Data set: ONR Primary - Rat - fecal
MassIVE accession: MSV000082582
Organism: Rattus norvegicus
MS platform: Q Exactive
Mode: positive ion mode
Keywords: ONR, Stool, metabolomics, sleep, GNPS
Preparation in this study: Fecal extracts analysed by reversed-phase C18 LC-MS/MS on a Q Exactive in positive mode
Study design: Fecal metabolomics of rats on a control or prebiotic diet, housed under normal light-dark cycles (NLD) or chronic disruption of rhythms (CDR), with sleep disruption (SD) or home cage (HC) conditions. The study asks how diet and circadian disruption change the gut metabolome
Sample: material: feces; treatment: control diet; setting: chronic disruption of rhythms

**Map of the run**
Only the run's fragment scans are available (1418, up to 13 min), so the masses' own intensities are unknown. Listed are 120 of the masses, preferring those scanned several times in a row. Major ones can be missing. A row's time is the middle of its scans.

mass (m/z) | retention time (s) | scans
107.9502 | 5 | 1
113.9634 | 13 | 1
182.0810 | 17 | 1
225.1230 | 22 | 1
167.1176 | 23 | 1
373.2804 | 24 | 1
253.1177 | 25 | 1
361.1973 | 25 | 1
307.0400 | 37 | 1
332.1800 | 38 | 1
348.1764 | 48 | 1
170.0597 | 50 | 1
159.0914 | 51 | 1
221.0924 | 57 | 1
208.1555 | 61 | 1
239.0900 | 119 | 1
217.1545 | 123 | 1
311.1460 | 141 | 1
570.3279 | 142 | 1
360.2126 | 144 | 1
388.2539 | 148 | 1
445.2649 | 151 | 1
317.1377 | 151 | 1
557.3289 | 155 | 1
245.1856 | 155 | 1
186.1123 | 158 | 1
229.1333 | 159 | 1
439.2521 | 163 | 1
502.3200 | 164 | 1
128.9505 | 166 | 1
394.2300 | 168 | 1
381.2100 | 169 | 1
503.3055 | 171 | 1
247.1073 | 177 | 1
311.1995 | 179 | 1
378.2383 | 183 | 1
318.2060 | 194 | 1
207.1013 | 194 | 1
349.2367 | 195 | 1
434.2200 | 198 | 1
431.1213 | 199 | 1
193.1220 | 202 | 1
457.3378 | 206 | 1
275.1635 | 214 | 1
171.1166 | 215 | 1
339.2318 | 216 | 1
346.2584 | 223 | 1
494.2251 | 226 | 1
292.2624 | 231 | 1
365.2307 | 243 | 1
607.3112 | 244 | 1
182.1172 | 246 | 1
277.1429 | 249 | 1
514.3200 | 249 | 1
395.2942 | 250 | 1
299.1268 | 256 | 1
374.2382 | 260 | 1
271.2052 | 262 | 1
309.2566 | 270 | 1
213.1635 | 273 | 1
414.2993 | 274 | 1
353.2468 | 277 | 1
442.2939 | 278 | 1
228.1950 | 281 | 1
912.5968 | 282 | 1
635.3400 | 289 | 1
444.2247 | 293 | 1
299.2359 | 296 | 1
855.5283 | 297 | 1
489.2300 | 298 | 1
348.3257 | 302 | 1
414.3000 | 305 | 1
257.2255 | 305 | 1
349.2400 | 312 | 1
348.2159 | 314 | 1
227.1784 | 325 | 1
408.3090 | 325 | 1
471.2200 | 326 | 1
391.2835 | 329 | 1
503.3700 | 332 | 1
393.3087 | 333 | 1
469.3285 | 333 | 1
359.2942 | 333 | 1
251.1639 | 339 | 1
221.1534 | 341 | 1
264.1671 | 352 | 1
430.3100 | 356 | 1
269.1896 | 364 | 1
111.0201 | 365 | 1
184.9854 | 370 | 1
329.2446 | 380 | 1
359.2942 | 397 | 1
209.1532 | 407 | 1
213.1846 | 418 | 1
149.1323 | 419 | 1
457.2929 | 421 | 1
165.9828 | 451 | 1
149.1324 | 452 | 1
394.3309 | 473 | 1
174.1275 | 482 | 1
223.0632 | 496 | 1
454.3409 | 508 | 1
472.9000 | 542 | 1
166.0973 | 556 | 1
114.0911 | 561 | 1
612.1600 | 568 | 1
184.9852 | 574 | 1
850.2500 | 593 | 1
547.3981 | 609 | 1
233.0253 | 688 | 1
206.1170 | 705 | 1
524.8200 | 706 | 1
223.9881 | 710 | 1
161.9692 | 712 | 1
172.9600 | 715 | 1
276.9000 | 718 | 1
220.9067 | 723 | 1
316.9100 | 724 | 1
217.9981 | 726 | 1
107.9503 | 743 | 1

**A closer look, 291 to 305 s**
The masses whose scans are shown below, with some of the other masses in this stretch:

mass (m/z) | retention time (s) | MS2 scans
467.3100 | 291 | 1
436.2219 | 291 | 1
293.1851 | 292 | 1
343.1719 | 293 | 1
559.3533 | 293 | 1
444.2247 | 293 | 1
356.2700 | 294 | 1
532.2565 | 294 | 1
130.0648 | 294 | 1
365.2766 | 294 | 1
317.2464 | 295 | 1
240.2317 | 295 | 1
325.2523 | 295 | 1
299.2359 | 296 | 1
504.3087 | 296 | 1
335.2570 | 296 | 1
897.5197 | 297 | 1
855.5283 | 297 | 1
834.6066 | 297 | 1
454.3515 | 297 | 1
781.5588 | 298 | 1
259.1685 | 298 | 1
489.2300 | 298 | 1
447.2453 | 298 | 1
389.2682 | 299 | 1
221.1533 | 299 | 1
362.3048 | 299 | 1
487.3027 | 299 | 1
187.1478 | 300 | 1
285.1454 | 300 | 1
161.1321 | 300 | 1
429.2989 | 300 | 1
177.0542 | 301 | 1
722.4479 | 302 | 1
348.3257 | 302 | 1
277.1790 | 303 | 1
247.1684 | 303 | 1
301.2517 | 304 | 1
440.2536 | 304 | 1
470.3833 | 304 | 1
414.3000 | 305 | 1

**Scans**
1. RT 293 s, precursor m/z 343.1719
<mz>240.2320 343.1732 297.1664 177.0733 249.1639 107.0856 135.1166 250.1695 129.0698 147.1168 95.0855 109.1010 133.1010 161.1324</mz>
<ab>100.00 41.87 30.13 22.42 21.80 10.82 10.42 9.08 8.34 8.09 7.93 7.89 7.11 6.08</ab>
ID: Precursor loses CH2O2 to 297.1664. Fragments with one fitting formula: 161.1324 C12H17+, 147.1168 C11H15+, 135.1166 C10H15+, 133.1010 C10H13+, 129.0698 C10H9+, 109.1010 C8H13+, 107.0856 C8H11+, 95.0855 C7H11+. No formula scored well. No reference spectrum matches.

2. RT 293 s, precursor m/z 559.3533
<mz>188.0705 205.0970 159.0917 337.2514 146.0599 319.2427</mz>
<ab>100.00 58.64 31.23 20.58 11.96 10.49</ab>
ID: Ion formula C35H47N2O4+; adduct and structure open. Class: Steroids and steroid derivatives.
Fragment ions:
- m/z 146.0599 C9H8NO+
- m/z 159.0917 C10H11N2+
- m/z 188.0705 C11H10NO2+
- m/z 205.0970 C11H13N2O2+
- m/z 319.2427 C24H31+
- m/z 337.2514 C24H33O+

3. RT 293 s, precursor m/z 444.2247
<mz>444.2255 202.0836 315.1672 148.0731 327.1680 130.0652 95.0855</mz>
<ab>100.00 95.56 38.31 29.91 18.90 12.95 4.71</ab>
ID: Tentative composition C25H31N3NaO3+. Class: Indoles and derivatives.
Fragment ions:
- m/z 95.0855 C7H11+
- m/z 130.0652 C9H8N+
- m/z 148.0731 C7H11NNaO+
- m/z 202.0836 C10H13NNaO2+
- m/z 315.1672 C16H24N2NaO3+ (C9H7N lost)
- m/z 327.1680 C17H24N2NaO3+ (C8H7N lost)
- m/z 444.2255 C25H31N3NaO3+ precursor

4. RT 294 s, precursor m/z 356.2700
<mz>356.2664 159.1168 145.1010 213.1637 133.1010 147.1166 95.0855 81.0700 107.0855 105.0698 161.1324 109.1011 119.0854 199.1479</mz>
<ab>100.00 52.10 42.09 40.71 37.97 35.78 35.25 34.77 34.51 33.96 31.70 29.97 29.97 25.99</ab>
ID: Fragments with one fitting formula: 161.1324 C12H17+, 159.1168 C12H15+, 147.1166 C11H15+, 145.1010 C11H13+, 133.1010 C10H13+, 119.0854 C9H11+, 109.1011 C8H13+, 107.0855 C8H11+, 105.0698 C8H9+, 95.0855 C7H11+, 81.0700 C6H9+. Candidate ion formulas, none certain: C22H34N3O+, score 0.10. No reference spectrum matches.

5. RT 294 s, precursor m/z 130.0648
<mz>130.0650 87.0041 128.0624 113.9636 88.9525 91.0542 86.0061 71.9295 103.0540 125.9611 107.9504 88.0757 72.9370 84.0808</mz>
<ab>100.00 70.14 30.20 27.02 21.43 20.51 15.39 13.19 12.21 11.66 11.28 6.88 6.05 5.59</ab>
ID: Precursor loses HCN to 103.0540. Fragments with one fitting formula: 103.0540 C8H7+. No formula scored well. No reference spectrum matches.

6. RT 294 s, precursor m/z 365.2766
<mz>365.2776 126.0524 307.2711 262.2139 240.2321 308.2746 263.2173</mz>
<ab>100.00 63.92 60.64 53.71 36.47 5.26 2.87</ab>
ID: [M+Na]+ of C19H38N2O3: Lauramidopropyl betaine, CCCCCCCCCCCC(=O)NCCC[N+](C)(C)CC(=O)[O-], or an isomer much like it. Class: Carboxylic acids and derivatives.
Fragment ions:
- m/z 126.0524 C4H9NNaO2+
- m/z 240.2321 C15H30NO+ (C4H8NNaO2 lost)
- m/z 262.2139 C15H29NNaO+ (C4H9NO2 lost)
- m/z 307.2711 C17H36N2NaO+ (C2H2O2 lost)
- m/z 365.2776 C19H38N2NaO3+ precursor

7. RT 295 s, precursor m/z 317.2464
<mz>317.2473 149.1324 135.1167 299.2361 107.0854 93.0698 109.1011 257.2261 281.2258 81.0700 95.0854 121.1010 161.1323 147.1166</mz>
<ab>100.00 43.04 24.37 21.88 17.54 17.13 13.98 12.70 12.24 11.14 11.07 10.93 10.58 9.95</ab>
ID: Ion formula C21H33O2+; adduct and structure open.
Fragment ions:
- m/z 81.0700 C6H9+
- m/z 93.0698 C7H9+
- m/z 95.0854 C7H11+
- m/z 107.0854 C8H11+
- m/z 109.1011 C8H13+
- m/z 121.1010 C9H13+ (C12H20O2 lost)
- m/z 135.1167 C10H15+ (C11H18O2 lost)
- m/z 147.1166 C11H15+ (C10H18O2 lost)
- m/z 149.1324 C11H17+ (C10H16O2 lost)
- m/z 161.1323 C12H17+ (C9H16O2 lost)
- m/z 257.2261 C19H29+ (C2H4O2 lost)
- m/z 281.2258 C21H29+ (2 H2O lost)
- m/z 299.2361 C21H31O+ (H2O lost)
- m/z 317.2473 C21H33O2+ precursor

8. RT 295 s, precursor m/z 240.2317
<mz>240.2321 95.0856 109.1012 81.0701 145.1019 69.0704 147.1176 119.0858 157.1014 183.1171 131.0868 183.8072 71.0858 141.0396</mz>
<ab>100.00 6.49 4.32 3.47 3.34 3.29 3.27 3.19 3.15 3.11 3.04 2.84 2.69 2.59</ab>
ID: Ion formula C15H30NO+; adduct and structure open.

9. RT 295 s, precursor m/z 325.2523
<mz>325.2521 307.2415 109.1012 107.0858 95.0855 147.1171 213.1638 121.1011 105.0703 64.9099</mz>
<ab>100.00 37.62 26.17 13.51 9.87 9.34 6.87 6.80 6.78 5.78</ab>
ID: Ion formula C23H33O+; adduct and structure open.
Fragment ions:
- m/z 95.0855 C7H11+
- m/z 105.0703 C8H9+
- m/z 107.0858 C8H11+
- m/z 109.1012 C8H13+
- m/z 121.1011 C9H13+
- m/z 147.1171 C11H15+ (C12H18O lost)
- m/z 213.1638 C16H21+ (C7H12O lost)
- m/z 307.2415 C23H31+ (H2O lost)
- m/z 325.2521 C23H33O+ precursor

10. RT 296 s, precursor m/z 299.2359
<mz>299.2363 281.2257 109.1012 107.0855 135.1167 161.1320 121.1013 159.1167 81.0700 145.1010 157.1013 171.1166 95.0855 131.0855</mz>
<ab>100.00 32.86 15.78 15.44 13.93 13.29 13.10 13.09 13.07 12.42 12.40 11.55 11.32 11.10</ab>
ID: Ion formula C21H31O+; adduct and structure open. Class: Steroids and steroid derivatives.
Fragment ions:
- m/z 81.0700 C6H9+
- m/z 95.0855 C7H11+
- m/z 107.0855 C8H11+ (C13H20O lost)
- m/z 109.1012 C8H13+ (C13H18O lost)
- m/z 121.1013 C9H13+ (C12H18O lost)
- m/z 131.0855 C10H11+ (C11H20O lost)
- m/z 135.1167 C10H15+ (C11H16O lost)
- m/z 145.1010 C11H13+ (C10H18O lost)
- m/z 157.1013 C12H13+ (C9H18O lost)
- m/z 159.1167 C12H15+ (C9H16O lost)
- m/z 161.1320 C12H17+ (C9H14O lost)
- m/z 171.1166 C13H15+ (C8H16O lost)
- m/z 281.2257 C21H29+ (H2O lost)
- m/z 299.2363 C21H31O+ precursor

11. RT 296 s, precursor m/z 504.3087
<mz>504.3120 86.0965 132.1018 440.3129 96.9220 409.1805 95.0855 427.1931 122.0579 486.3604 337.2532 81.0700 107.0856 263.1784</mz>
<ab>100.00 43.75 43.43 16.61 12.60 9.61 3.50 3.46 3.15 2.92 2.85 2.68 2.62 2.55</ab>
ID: Fragments with one fitting formula: 132.1018 C6H14NO2+, 107.0856 C8H11+, 95.0855 C7H11+, 86.0965 C5H12N+, 81.0700 C6H9+. Candidate ion formulas, none certain: C25H47NO7P+, score 0.20. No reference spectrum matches.

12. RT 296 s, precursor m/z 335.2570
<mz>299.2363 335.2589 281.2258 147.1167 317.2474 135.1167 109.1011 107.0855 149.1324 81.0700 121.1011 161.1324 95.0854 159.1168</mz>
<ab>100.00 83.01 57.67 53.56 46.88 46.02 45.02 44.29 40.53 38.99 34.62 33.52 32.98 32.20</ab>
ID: C21H34O3, [M+H]+: 11-Keto-pregnanediol or an isomer (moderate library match). O=C1CC2(C)C(C(C)O)CCC2C2CCC3CC(O)CCC3(C)C12.
Fragment ions:
- m/z 95.0854 C7H11+
- m/z 107.0855 C8H11+
- m/z 109.1011 C8H13+
- m/z 121.1011 C9H13+
- m/z 135.1167 C10H15+
- m/z 147.1167 C11H15+ (C10H20O3 lost)
- m/z 149.1324 C11H17+ (C10H18O3 lost)
- m/z 159.1168 C12H15+ (C9H20O3 lost)
- m/z 161.1324 C12H17+ (C9H18O3 lost)
- m/z 281.2258 C21H29+ (3 H2O lost)
- m/z 299.2363 C21H31O+ (2 H2O lost)
- m/z 317.2474 C21H33O2+ (H2O lost)
- m/z 335.2589 C21H35O3+ precursor

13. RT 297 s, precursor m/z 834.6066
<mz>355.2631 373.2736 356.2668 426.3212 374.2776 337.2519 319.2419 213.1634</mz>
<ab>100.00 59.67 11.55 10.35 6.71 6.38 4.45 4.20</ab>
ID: Ion formula C48H84NO10+; adduct and structure open.
Fragment ions:
- m/z 213.1634 C16H21+
- m/z 319.2419 C24H31+
- m/z 337.2519 C24H33O+
- m/z 355.2631 C24H35O2+
- m/z 373.2736 C24H37O3+
- m/z 426.3212 C24H44NO5+

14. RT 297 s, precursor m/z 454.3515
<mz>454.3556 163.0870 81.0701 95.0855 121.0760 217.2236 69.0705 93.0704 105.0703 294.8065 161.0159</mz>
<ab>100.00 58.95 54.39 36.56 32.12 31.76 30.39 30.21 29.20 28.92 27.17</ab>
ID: C26H48NO5+; most likely C26H44O5 as [M+NH4]+. No structure assigned. This scan alone may not settle the call.
Fragment ions:
- m/z 69.0705 C5H9+
- m/z 81.0701 C6H9+
- m/z 93.0704 C7H9+
- m/z 95.0855 C7H11+
- m/z 105.0703 C8H9+
- m/z 454.3556 C26H48NO5+ precursor

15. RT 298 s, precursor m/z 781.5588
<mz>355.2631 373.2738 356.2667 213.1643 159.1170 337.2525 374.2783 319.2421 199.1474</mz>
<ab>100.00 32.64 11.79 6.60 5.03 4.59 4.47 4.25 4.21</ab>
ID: Ion formula C48H77O8+; adduct and structure open. This scan alone may not settle the call.
Fragment ions:
- m/z 159.1170 C12H15+
- m/z 199.1474 C15H19+
- m/z 213.1643 C16H21+
- m/z 319.2421 C24H31+
- m/z 337.2525 C24H33O+
- m/z 355.2631 C24H35O2+
- m/z 373.2738 C24H37O3+

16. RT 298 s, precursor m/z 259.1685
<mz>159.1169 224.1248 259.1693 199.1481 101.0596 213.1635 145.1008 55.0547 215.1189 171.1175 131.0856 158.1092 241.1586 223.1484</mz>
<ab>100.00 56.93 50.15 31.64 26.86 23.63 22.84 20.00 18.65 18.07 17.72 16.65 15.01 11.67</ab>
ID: Ion formula C17H23O2+; adduct and structure open.
Fragment ions:
- m/z 55.0547 C4H7+
- m/z 101.0596 C5H9O2+ (C12H14 lost)
- m/z 131.0856 C10H11+ (C7H12O2 lost)
- m/z 145.1008 C11H13+ (C6H10O2 lost)
- m/z 158.1092 C12H14+•
- m/z 159.1169 C12H15+ (C5H8O2 lost)
- m/z 171.1175 C13H15+ (C4H8O2 lost)
- m/z 199.1481 C15H19+ (C2H4O2 lost)
- m/z 213.1635 C16H21+ (CH2O2 lost)
- m/z 223.1484 C17H19+ (2 H2O lost)
- m/z 241.1586 C17H21O+ (H2O lost)
- m/z 259.1693 C17H23O2+ precursor

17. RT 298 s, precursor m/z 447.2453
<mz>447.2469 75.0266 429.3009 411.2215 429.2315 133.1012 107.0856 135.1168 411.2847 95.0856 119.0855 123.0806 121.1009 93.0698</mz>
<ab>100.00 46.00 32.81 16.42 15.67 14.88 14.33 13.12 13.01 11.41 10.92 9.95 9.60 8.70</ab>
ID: Fragments with one fitting formula: 135.1168 C10H15+, 133.1012 C10H13+, 123.0806 C8H11O+, 121.1009 C9H13+, 119.0855 C9H11+, 107.0856 C8H11+, 95.0856 C7H11+, 93.0698 C7H9+. No formula scored well. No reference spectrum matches.

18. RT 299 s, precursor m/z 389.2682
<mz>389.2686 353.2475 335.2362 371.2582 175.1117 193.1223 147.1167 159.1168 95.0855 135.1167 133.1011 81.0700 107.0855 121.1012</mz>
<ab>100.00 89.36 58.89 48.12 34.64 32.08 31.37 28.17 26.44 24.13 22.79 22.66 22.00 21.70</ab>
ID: Ion formula C24H37O4+; adduct and structure open. Class: Steroids and steroid derivatives.
Fragment ions:
- m/z 81.0700 C6H9+
- m/z 95.0855 C7H11+
- m/z 107.0855 C8H11+
- m/z 121.1012 C9H13+
- m/z 133.1011 C10H13+
- m/z 135.1167 C10H15+
- m/z 147.1167 C11H15+
- m/z 159.1168 C12H15+
- m/z 175.1117 C12H15O+
- m/z 193.1223 C12H17O2+ (C12H20O2 lost)
- m/z 335.2362 C24H31O+ (3 H2O lost)
- m/z 353.2475 C24H33O2+ (2 H2O lost)
- m/z 371.2582 C24H35O3+ (H2O lost)
- m/z 389.2686 C24H37O4+ precursor

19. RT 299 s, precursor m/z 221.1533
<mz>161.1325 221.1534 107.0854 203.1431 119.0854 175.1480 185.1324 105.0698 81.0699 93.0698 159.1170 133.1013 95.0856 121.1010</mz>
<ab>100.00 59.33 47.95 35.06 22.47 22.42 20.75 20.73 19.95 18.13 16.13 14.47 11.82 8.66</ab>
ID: C14H21O2+; most likely C14H20O2 as [M+H]+. No structure assigned.
Fragment ions:
- m/z 81.0699 C6H9+ (C8H12O2 lost)
- m/z 93.0698 C7H9+ (C7H12O2 lost)
- m/z 95.0856 C7H11+ (C7H10O2 lost)
- m/z 105.0698 C8H9+ (C6H12O2 lost)
- m/z 107.0854 C8H11+ (C6H10O2 lost)
- m/z 119.0854 C9H11+ (C5H10O2 lost)
- m/z 121.1010 C9H13+ (C5H8O2 lost)
- m/z 133.1013 C10H13+ (C4H8O2 lost)
- m/z 159.1170 C12H15+ (C2H6O2 lost)
- m/z 161.1325 C12H17+ (C2H4O2 lost)
- m/z 175.1480 C13H19+ (CH2O2 lost)
- m/z 185.1324 C14H17+ (2 H2O lost)
- m/z 203.1431 C14H19O+ (H2O lost)
- m/z 221.1534 C14H21O2+ precursor

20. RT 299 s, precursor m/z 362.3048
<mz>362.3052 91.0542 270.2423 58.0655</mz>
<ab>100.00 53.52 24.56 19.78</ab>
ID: [M]+ of C23H40NO2; probably C[N+](C)(CCCCCCCCCCCCCC(=O)O)Cc1ccccc1 or a near isomer. Class: Benzene and substituted derivatives.
Fragment ions:
- m/z 58.0655 C3H8N+
- m/z 91.0542 C7H7+
- m/z 270.2423 C16H32NO2+ (C7H8 lost)
- m/z 362.3052 C23H40NO2+ precursor

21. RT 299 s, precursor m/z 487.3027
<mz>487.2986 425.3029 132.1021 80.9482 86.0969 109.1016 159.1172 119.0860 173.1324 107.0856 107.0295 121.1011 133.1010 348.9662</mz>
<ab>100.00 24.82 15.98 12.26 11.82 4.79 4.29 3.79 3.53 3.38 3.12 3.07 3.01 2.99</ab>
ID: Fragments with one fitting formula: 173.1324 C13H17+, 159.1172 C12H15+, 133.1010 C10H13+, 132.1021 C6H14NO2+, 121.1011 C9H13+, 119.0860 C9H11+, 109.1016 C8H13+, 107.0856 C8H11+, 86.0969 C5H12N+. No formula scored well. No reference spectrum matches.

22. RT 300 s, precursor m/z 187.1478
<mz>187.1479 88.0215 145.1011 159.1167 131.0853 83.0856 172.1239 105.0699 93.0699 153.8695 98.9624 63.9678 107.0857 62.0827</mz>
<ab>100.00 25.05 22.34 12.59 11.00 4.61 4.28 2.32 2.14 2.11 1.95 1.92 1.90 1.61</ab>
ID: Ion formula C14H19+; adduct and structure open.
Fragment ions:
- m/z 83.0856 C6H11+ (C8H8 lost)
- m/z 93.0699 C7H9+ (C7H10 lost)
- m/z 105.0699 C8H9+ (C6H10 lost)
- m/z 107.0857 C8H11+ (C6H8 lost)
- m/z 131.0853 C10H11+ (C4H8 lost)
- m/z 145.1011 C11H13+ (C3H6 lost)
- m/z 159.1167 C12H15+ (C2H4 lost)
- m/z 172.1239 C13H16+•
- m/z 187.1479 C14H19+ precursor

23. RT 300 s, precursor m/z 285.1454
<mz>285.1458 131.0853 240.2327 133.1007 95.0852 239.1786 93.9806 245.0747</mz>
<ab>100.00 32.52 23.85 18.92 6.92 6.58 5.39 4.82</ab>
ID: Tentative composition C16H22NaO3+. This ion alone may not settle the call.
Fragment ions:
- m/z 95.0852 C7H11+ (C9H11NaO3 lost)
- m/z 131.0853 C10H11+ (C6H11NaO3 lost)
- m/z 133.1007 C10H13+ (C6H9NaO3 lost)
- m/z 285.1458 C16H22NaO3+ precursor

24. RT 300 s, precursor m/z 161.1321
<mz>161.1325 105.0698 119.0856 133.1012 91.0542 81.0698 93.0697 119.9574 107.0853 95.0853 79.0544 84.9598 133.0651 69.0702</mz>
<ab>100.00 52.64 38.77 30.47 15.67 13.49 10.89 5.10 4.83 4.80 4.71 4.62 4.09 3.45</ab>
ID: Ion formula C12H17+; adduct and structure open.
Fragment ions:
- m/z 69.0702 C5H9+ (C7H8 lost)
- m/z 79.0544 C6H7+ (C6H10 lost)
- m/z 81.0698 C6H9+ (C6H8 lost)
- m/z 91.0542 C7H7+ (C5H10 lost)
- m/z 93.0697 C7H9+ (C5H8 lost)
- m/z 95.0853 C7H11+ (C5H6 lost)
- m/z 105.0698 C8H9+ (C4H8 lost)
- m/z 107.0853 C8H11+ (C4H6 lost)
- m/z 119.0856 C9H11+ (C3H6 lost)
- m/z 133.1012 C10H13+ (C2H4 lost)
- m/z 161.1325 C12H17+ precursor

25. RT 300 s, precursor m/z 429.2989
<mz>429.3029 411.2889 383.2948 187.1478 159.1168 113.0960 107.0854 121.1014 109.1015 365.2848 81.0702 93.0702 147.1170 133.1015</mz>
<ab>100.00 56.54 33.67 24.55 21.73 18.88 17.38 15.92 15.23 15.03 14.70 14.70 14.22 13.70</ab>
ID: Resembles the [M+H]+ spectrum of 9-acetyl-17-hydroxy-10,14-dimethyl-20-oxahexacyclo[11.9.0.0<2,10>.0<4,9>.0<14, 19>.0<19,21>]docosane (CC(=O)C12CCCCC1CC1C3CC4OC45CC(O)CCC5(C)C3CCC12C, m/z 387.2894); the precursor differs by +C2H2O. 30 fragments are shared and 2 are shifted. Ion C27H41O4+, neutral C27H40O4. The scaffold is a hypothesis.
Fragment ions:
- m/z 81.0702 C6H9+
- m/z 93.0702 C7H9+
- m/z 107.0854 C8H11+
- m/z 109.1015 C8H13+
- m/z 121.1014 C9H13+
- m/z 133.1015 C10H13+
- m/z 147.1170 C11H15+
- m/z 159.1168 C12H15+
- m/z 187.1478 C14H19+
- m/z 411.2889 C27H39O3+ (H2O lost)
- m/z 429.3029 C27H41O4+ precursor

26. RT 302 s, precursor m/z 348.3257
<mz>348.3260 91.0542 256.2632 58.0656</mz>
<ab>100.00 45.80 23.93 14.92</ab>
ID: Ion formula C23H42NO+; adduct and structure open. Class: Benzene and substituted derivatives.
Fragment ions:
- m/z 58.0656 C3H8N+
- m/z 91.0542 C7H7+
- m/z 256.2632 C16H34NO+ (C7H8 lost)
- m/z 348.3260 C23H42NO+ precursor

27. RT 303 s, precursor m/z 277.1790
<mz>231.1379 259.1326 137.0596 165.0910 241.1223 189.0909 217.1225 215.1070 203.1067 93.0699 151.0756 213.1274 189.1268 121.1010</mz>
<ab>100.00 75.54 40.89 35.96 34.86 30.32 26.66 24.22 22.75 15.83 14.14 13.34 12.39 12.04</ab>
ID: Ion formula C17H25O3+; adduct and structure open.
Fragment ions:
- m/z 93.0699 C7H9+ (C10H16O3 lost)
- m/z 121.1010 C9H13+ (C8H12O3 lost)
- m/z 137.0596 C8H9O2+ (C9H16O lost)
- m/z 151.0756 C9H11O2+ (C8H14O lost)
- m/z 165.0910 C10H13O2+ (C7H12O lost)
- m/z 189.0909 C12H13O2+ (C5H12O lost)
- m/z 189.1268 C13H17O+ (C4H8O2 lost)
- m/z 203.1067 C13H15O2+ (C4H10O lost)
- m/z 213.1274 C15H17O+
- m/z 215.1070 C14H15O2+
- m/z 217.1225 C14H17O2+ (C3H8O lost)
- m/z 231.1379 C15H19O2+ (C2H6O lost)

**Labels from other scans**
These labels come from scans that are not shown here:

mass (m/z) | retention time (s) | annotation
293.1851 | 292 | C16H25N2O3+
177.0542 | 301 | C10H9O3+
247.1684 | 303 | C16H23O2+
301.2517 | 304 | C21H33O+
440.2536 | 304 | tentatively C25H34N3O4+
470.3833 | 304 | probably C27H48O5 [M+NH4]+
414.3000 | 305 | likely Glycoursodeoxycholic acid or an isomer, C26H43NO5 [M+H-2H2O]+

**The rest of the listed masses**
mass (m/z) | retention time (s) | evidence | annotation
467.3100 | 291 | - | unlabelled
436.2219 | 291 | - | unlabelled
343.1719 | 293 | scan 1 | unlabelled
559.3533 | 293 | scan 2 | C35H47N2O4+
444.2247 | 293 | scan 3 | tentatively C25H31N3NaO3+
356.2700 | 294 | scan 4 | unlabelled
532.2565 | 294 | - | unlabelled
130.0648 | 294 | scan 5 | unlabelled
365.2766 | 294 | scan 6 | Lauramidopropyl betaine or an isomer, C19H38N2O3 [M+Na]+, usually a lab contaminant
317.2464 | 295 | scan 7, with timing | probably [M+H-H2O]+ of the molecule that gives 335.2570 (tentatively 11-Keto-pregnanediol or an isomer)
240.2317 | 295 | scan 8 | probably C15H30NO+
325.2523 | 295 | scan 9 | C23H33O+
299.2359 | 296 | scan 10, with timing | probably [M+H-2H2O]+ of the molecule that gives 335.2570 (tentatively 11-Keto-pregnanediol or an isomer)
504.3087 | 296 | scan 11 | unlabelled
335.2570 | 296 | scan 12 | tentatively 11-Keto-pregnanediol or an isomer, C21H34O3 [M+H]+
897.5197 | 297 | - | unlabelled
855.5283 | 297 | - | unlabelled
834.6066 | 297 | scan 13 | C48H84NO10+
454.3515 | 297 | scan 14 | probably C26H44O5 [M+NH4]+
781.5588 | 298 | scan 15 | probably C48H77O8+
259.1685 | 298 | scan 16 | C17H23O2+
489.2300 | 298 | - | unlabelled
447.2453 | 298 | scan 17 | unlabelled
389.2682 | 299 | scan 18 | C24H37O4+
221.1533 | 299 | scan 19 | probably C14H20O2 [M+H]+
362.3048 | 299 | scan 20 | likely C[N+](C)(CCCCCCCCCCCCCC(=O)O)Cc1ccccc1 or an isomer, C23H40NO2 [M]+
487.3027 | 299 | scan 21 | unlabelled
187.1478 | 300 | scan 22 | C14H19+
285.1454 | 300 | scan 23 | tentatively C16H22NaO3+
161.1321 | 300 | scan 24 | C12H17+
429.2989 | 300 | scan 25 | probably C27H40O4 [M+H]+
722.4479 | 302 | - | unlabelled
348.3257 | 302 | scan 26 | C23H42NO+
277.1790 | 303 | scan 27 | C17H25O3+

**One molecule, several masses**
- At 296 s, 3 masses probably come from one molecule, tentatively 11-Keto-pregnanediol or an isomer (C21H34O3): 335.2570 [M+H]+, 317.2464 [M+H-H2O]+ and 299.2359 [M+H-2H2O]+.